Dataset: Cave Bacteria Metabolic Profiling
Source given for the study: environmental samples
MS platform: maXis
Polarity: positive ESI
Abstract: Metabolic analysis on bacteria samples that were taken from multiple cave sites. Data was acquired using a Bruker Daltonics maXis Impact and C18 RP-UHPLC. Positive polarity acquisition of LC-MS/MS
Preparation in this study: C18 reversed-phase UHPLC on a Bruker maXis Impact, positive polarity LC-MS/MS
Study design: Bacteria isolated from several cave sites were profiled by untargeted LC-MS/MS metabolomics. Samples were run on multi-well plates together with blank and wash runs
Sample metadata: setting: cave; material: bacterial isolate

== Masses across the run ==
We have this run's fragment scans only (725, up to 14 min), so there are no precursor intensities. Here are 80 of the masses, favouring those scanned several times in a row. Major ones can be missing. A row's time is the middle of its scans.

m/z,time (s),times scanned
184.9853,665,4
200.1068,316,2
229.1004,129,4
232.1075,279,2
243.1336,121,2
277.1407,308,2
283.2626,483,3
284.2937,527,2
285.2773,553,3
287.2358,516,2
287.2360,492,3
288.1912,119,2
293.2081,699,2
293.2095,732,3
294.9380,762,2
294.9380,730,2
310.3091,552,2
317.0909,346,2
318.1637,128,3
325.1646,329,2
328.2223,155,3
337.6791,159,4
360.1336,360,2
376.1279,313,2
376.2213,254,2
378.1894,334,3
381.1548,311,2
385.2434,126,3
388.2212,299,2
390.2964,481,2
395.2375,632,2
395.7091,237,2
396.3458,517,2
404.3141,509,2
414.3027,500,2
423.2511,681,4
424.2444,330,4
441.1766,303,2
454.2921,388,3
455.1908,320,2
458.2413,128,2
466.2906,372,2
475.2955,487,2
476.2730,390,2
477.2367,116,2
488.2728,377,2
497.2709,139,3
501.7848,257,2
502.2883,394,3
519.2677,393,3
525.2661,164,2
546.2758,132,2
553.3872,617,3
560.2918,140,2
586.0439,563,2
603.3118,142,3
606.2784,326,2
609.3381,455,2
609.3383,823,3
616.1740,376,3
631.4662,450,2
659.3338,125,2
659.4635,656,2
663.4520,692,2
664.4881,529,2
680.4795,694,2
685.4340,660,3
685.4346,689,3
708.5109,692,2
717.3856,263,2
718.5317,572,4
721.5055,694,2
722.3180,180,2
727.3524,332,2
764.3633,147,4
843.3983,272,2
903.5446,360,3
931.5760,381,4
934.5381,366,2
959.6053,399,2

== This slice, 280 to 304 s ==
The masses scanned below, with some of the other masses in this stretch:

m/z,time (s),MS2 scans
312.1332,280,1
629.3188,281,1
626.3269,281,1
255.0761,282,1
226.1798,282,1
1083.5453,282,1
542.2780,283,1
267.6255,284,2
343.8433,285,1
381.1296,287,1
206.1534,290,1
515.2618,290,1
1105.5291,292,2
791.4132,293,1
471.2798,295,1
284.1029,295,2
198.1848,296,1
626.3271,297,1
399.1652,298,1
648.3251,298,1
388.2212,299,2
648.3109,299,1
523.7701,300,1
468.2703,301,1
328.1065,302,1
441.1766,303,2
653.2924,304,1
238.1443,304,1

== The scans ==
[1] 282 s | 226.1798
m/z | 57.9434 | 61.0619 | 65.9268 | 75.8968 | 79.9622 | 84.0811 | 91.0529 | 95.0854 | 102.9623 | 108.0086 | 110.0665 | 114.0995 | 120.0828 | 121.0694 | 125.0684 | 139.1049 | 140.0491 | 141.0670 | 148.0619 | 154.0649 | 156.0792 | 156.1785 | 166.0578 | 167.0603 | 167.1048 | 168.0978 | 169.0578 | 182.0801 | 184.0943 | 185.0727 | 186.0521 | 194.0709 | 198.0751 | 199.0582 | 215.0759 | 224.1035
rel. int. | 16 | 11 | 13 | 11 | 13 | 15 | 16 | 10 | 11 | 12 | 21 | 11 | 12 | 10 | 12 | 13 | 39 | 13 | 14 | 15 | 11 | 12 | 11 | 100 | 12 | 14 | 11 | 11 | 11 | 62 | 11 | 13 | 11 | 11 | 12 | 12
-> Losses from the precursor: C3H9N to 167.1048. Small ions: 84.0811 C5H10N+.

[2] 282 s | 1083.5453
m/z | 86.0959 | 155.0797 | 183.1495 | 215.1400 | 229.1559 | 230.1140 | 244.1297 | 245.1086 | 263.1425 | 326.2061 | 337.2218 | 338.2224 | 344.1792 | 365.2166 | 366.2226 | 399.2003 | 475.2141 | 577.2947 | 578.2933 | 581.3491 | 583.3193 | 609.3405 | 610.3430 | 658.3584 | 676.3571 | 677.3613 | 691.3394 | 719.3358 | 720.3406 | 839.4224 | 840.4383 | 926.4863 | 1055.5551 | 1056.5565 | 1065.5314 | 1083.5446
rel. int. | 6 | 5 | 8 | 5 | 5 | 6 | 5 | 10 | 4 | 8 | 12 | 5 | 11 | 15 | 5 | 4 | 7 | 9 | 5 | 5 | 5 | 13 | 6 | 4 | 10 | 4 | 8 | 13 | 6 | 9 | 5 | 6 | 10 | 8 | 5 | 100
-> Losses from the precursor: H2O to 1065.5314, CO to 1055.5551. Small ions: 86.0959 C5H12N+. Commonly read as 86.0959 (leucine or isoleucine immonium), though other structures fit.

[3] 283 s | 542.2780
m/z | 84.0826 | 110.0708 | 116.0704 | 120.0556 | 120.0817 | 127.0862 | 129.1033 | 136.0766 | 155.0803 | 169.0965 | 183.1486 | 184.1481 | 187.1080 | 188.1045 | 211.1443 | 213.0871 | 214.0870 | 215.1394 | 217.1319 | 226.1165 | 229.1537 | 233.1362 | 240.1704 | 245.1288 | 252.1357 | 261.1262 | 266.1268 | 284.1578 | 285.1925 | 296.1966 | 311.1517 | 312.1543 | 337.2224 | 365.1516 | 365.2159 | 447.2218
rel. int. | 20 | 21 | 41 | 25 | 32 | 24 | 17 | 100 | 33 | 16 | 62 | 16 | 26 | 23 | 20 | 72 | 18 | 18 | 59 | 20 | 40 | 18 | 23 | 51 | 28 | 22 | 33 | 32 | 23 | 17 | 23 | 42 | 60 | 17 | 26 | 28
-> Small ions: 116.0704 C5H10NO2+, 84.0826 C5H10N+. Commonly read as 84.0826 (lysine or pipecolate immonium), though other structures fit.

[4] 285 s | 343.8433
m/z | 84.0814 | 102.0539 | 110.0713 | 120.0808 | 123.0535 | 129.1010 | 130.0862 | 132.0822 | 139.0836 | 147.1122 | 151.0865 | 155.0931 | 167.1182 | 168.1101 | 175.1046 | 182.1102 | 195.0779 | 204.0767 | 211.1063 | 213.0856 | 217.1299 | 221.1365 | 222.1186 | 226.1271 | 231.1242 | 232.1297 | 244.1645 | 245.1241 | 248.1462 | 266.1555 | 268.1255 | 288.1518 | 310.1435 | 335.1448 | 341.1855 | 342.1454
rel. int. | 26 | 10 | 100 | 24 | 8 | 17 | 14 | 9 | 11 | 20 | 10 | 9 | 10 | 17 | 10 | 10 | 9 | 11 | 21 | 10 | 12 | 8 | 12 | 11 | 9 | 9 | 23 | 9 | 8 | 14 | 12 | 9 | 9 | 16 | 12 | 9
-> Small ions: 102.0539 C4H8NO2+, 84.0814 C5H10N+. Commonly read as 84.0814 (lysine or pipecolate immonium), though other structures fit.

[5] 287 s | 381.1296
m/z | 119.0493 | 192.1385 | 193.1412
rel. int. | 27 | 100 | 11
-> Composition C20H22NaO6+; not identified further. This ion alone may not settle the call. Much of the strong signal is not assigned to this ion.

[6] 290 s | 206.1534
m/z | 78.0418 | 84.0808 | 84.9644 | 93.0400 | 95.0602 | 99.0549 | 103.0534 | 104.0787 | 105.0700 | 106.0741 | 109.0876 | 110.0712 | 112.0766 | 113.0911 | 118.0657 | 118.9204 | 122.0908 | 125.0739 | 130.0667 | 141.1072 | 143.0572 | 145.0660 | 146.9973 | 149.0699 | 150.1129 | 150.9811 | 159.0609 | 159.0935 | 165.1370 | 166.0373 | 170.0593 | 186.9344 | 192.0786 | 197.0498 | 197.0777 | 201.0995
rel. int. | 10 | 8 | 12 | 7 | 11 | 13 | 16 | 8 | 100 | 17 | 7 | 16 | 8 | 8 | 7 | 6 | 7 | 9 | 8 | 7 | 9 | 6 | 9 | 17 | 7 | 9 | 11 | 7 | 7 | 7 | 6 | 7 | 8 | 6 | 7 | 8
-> Ion formula probably C13H20NO+.
Peaks:
- 84.0808: C5H10N+
- 103.0534: C8H7+
- 105.0700: C8H9+
- 112.0766: C6H10NO+
- 118.0657: C8H8N+

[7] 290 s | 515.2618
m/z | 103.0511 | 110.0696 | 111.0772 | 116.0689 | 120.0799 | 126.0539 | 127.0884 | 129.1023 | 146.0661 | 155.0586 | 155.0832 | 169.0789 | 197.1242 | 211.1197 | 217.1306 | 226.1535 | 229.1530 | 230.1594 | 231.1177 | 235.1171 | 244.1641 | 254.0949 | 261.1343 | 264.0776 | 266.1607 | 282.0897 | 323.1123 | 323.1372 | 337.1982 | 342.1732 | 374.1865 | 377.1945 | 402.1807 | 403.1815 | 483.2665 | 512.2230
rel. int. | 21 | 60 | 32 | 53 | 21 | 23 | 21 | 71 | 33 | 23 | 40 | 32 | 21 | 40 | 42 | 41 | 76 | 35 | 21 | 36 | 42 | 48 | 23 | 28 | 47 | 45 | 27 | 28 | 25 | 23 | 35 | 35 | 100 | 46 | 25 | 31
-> Small ions: 127.0884 C6H11N2O+, 116.0689 C5H10NO2+.

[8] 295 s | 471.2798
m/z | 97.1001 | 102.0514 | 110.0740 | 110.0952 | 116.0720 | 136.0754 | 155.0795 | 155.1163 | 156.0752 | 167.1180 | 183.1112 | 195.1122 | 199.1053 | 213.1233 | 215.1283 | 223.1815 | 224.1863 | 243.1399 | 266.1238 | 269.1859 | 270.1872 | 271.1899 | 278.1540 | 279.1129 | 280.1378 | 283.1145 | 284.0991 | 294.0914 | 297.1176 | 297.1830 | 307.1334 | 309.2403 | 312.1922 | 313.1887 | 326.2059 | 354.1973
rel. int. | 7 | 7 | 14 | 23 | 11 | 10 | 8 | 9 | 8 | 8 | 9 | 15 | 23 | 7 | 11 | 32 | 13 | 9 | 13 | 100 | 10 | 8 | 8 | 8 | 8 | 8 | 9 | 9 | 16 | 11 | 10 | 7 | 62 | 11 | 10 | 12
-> Small ions: 116.0720 C5H10NO2+, 97.1001 C7H13+.

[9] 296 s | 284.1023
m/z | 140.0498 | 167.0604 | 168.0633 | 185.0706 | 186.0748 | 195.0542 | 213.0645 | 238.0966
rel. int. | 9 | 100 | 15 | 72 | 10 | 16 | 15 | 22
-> Tentatively 2-(9H-pyrido[3,4-b]indole-3-carbonylamino)propanoic acid, CC(NC(=O)c1cc2c(cn1)[nH]c1ccccc12)C(=O)O (C15H13N3O3, [M+H]+). Class: Indoles and derivatives.
Possible structures for C15H13N3O3 [M+H]+ (probability):
- 2-(9H-pyrido[3,4-b]indole-3-carbonylamino)propanoic acid, CC(NC(=O)c1cc2c(cn1)[nH]c1ccccc12)C(=O)O, p=51%
- CC(NC(=O)c1nccc2c1[nH]c1ccccc12)C(=O)O (in silico), p=8%
- none of these, p=41%
Peaks:
- 140.0498: C10H6N+
- 167.0604: C11H7N2+
- 185.0706: C11H9N2O+
- 195.0542: C12H7N2O+
- 213.0645: C12H9N2O2+
- 238.0966: C14H12N3O+

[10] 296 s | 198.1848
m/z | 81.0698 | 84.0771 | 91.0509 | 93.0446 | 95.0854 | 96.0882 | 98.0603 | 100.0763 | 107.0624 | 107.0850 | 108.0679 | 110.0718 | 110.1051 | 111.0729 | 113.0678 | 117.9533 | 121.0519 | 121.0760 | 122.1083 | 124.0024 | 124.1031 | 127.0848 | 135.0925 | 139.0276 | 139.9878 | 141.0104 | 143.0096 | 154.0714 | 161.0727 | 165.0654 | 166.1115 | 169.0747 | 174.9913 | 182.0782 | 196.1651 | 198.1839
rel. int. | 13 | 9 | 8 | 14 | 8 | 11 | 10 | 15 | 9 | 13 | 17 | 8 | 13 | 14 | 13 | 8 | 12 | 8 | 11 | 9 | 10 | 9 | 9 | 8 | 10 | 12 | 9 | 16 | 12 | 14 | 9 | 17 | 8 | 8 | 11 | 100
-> Ion formula probably C12H24NO+. Much of the strong signal is not assigned to this ion.

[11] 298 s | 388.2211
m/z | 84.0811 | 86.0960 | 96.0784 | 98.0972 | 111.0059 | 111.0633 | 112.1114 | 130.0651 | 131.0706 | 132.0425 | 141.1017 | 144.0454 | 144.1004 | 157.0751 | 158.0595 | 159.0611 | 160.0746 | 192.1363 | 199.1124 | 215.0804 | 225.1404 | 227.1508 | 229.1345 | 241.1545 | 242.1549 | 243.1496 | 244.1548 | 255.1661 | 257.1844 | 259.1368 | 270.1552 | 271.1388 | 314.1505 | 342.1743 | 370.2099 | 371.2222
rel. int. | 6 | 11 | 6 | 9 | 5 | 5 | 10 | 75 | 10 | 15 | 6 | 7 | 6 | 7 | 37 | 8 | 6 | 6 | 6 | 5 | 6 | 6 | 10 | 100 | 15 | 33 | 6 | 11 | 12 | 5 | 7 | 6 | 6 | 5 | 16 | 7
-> Ion formula probably C21H30N3O4+. This scan alone may not settle the call.
Peaks:
- 84.0811: C5H10N+
- 86.0960: C5H12N+
- 98.0972: C6H12N+
- 112.1114: C7H14N+
- 130.0651: C9H8N+
- 141.1017: C7H13N2O+
- 144.0454: C9H6NO+
- 144.1004: C7H14NO2+
- 157.0751: C10H9N2+
- 158.0595: C10H8NO+
- 160.0746: C10H10NO+
- 199.1124: C14H15O+
- 215.0804: C12H11N2O2+
- 225.1404: C15H17N2+
- 229.1345: C14H17N2O+
- 241.1545: C12H21N2O3+
- 243.1496: C15H19N2O+
- 257.1844: C13H25N2O3+
- 314.1505: C17H20N3O3+
- 342.1743: C20H24NO4+
- 370.2099: C21H28N3O3+

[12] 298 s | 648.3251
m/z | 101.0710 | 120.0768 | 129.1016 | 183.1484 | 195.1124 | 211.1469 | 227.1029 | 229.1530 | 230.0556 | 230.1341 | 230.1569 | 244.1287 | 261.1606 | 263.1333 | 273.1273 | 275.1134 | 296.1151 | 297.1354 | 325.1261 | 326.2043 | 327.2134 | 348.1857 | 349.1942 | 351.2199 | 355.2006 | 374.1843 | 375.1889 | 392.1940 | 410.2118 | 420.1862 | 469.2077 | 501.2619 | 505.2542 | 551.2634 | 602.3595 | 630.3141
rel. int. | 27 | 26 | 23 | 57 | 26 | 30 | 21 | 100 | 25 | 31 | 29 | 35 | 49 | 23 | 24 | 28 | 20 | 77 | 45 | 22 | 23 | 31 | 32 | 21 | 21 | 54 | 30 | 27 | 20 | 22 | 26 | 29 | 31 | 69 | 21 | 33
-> Losses from the precursor: H2O to 630.3141. Small ions: 101.0710 C4H9N2O+.

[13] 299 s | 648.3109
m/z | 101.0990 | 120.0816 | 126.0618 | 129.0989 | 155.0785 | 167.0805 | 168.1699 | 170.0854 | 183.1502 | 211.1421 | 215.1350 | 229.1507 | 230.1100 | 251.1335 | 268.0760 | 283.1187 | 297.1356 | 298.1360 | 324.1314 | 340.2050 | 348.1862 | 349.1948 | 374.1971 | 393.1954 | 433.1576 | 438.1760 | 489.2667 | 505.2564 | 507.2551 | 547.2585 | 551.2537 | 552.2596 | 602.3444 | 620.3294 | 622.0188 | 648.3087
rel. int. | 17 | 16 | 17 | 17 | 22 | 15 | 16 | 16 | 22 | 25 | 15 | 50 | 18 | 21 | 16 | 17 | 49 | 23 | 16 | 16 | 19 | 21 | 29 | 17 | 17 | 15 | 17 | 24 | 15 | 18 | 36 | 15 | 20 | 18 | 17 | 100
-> Ion C31H43N7NaO7+, likely [M+Na]+ of C31H43N7O7; structure open. This ion alone may not settle the call.
Peaks:
- 120.0816: C8H10N+
- 183.1502: C10H19N2O+
- 229.1507: C9H22N2NaO3+
- 251.1335: C8H19N4O5+
- 648.3087: C31H43N7NaO7+ precursor

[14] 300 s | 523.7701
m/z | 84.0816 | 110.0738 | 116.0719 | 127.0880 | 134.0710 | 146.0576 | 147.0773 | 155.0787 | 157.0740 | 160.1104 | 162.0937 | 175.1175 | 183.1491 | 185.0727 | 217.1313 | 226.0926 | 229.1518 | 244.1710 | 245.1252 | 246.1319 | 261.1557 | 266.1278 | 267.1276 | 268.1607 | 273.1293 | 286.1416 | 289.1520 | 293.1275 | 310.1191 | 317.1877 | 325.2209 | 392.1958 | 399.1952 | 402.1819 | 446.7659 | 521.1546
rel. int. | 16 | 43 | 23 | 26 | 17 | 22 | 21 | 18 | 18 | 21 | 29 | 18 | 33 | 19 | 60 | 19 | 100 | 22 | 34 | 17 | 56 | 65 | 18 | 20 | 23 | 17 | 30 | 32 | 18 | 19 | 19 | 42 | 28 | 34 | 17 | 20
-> Small ions: 116.0719 C5H10NO2+, 84.0816 C5H10N+. Commonly read as 84.0816 (lysine or pipecolate immonium), though other structures fit.

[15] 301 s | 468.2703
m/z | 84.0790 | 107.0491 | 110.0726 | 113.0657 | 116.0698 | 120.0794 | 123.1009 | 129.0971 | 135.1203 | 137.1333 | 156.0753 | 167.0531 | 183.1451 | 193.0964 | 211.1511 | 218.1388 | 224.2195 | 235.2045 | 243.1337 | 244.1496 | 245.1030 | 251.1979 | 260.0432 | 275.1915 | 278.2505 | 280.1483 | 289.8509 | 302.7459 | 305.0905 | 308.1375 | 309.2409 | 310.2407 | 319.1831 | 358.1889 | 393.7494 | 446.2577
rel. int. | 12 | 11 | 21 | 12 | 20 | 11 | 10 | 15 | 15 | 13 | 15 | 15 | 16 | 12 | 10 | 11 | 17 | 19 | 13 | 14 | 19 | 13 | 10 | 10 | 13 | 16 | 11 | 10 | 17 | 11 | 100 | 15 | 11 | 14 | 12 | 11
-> Small ions: 137.1333 C10H17+, 116.0698 C5H10NO2+, 84.0790 C5H10N+.

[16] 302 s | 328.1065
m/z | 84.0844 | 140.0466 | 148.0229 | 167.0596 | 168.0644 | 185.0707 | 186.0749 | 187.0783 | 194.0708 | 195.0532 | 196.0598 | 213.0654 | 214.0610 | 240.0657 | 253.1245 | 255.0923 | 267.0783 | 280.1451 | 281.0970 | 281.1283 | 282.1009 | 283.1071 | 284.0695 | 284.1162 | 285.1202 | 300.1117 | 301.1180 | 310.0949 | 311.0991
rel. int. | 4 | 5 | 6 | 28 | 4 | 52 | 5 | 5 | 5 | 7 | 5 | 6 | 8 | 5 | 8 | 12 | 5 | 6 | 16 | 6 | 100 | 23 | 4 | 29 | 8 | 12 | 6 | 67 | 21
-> Ion C20H14N3O2+, likely [M+H]+ of C20H13N3O2; structure open.
Possible structures for C20H13N3O2 [M+H]+ (probability):
- 1-(1H-indol-3-yl)-9H-pyrido[3,4-b]indole-3-carboxylic acid, O=C(O)c1cc2c([nH]c3ccccc32)c(-c2c[nH]c3ccccc23)n1, p=45%
- Bisindolylmaleimide, O=C1N=C(O)C(c2c[nH]c3ccccc23)=C1c1c[nH]c2ccccc12, p=3%
- none of these, p=52%
Peaks:
- 140.0466: C5H6N3O2+
- 167.0596: C11H7N2+
- 185.0707: C11H9N2O+
- 194.0708: C12H8N3+
- 195.0532: C12H7N2O+
- 213.0654: C12H9N2O2+
- 214.0610: C11H8N3O2+
- 255.0923: C18H11N2+
- 282.1009: C19H12N3+
- 284.0695: C19H10NO2+
- 284.1162: C19H14N3+
- 300.1117: C19H14N3O+
- 310.0949: C20H12N3O+

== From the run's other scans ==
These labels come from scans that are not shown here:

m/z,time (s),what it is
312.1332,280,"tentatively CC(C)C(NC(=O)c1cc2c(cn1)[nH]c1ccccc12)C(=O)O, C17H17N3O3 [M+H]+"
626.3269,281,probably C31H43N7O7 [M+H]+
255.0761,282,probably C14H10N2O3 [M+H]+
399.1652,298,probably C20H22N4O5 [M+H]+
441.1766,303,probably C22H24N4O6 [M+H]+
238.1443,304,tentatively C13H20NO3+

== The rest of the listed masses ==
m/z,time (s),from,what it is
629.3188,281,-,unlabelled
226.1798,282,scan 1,unlabelled
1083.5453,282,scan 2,unlabelled
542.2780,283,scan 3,unlabelled
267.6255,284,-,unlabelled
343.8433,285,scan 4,unlabelled
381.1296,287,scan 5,probably C20H22NaO6+ (the spectrum may be mixed)
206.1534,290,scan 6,tentatively C13H20NO+
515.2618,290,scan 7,unlabelled
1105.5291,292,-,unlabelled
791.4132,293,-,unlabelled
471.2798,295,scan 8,unlabelled
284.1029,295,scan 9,"tentatively 2-(9H-pyrido[3,4-b]indole-3-carbonylamino)propanoic acid, C15H13N3O3 [M+H]+"
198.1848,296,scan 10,tentatively C12H24NO+ (the spectrum may be mixed)
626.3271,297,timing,probably [M+H]+ of the molecule that gives 648.3109 (C31H43N7O7)
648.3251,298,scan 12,unlabelled
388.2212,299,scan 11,tentatively C21H30N3O4+
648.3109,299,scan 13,probably C31H43N7O7 [M+Na]+
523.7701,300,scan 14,unlabelled
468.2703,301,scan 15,unlabelled
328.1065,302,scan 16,probably C20H13N3O2 [M+H]+
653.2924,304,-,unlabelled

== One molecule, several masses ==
- At 299 s, 2 masses probably come from one molecule, C31H43N7O7: 648.3109 [M+Na]+ and 626.3271 [M+H]+.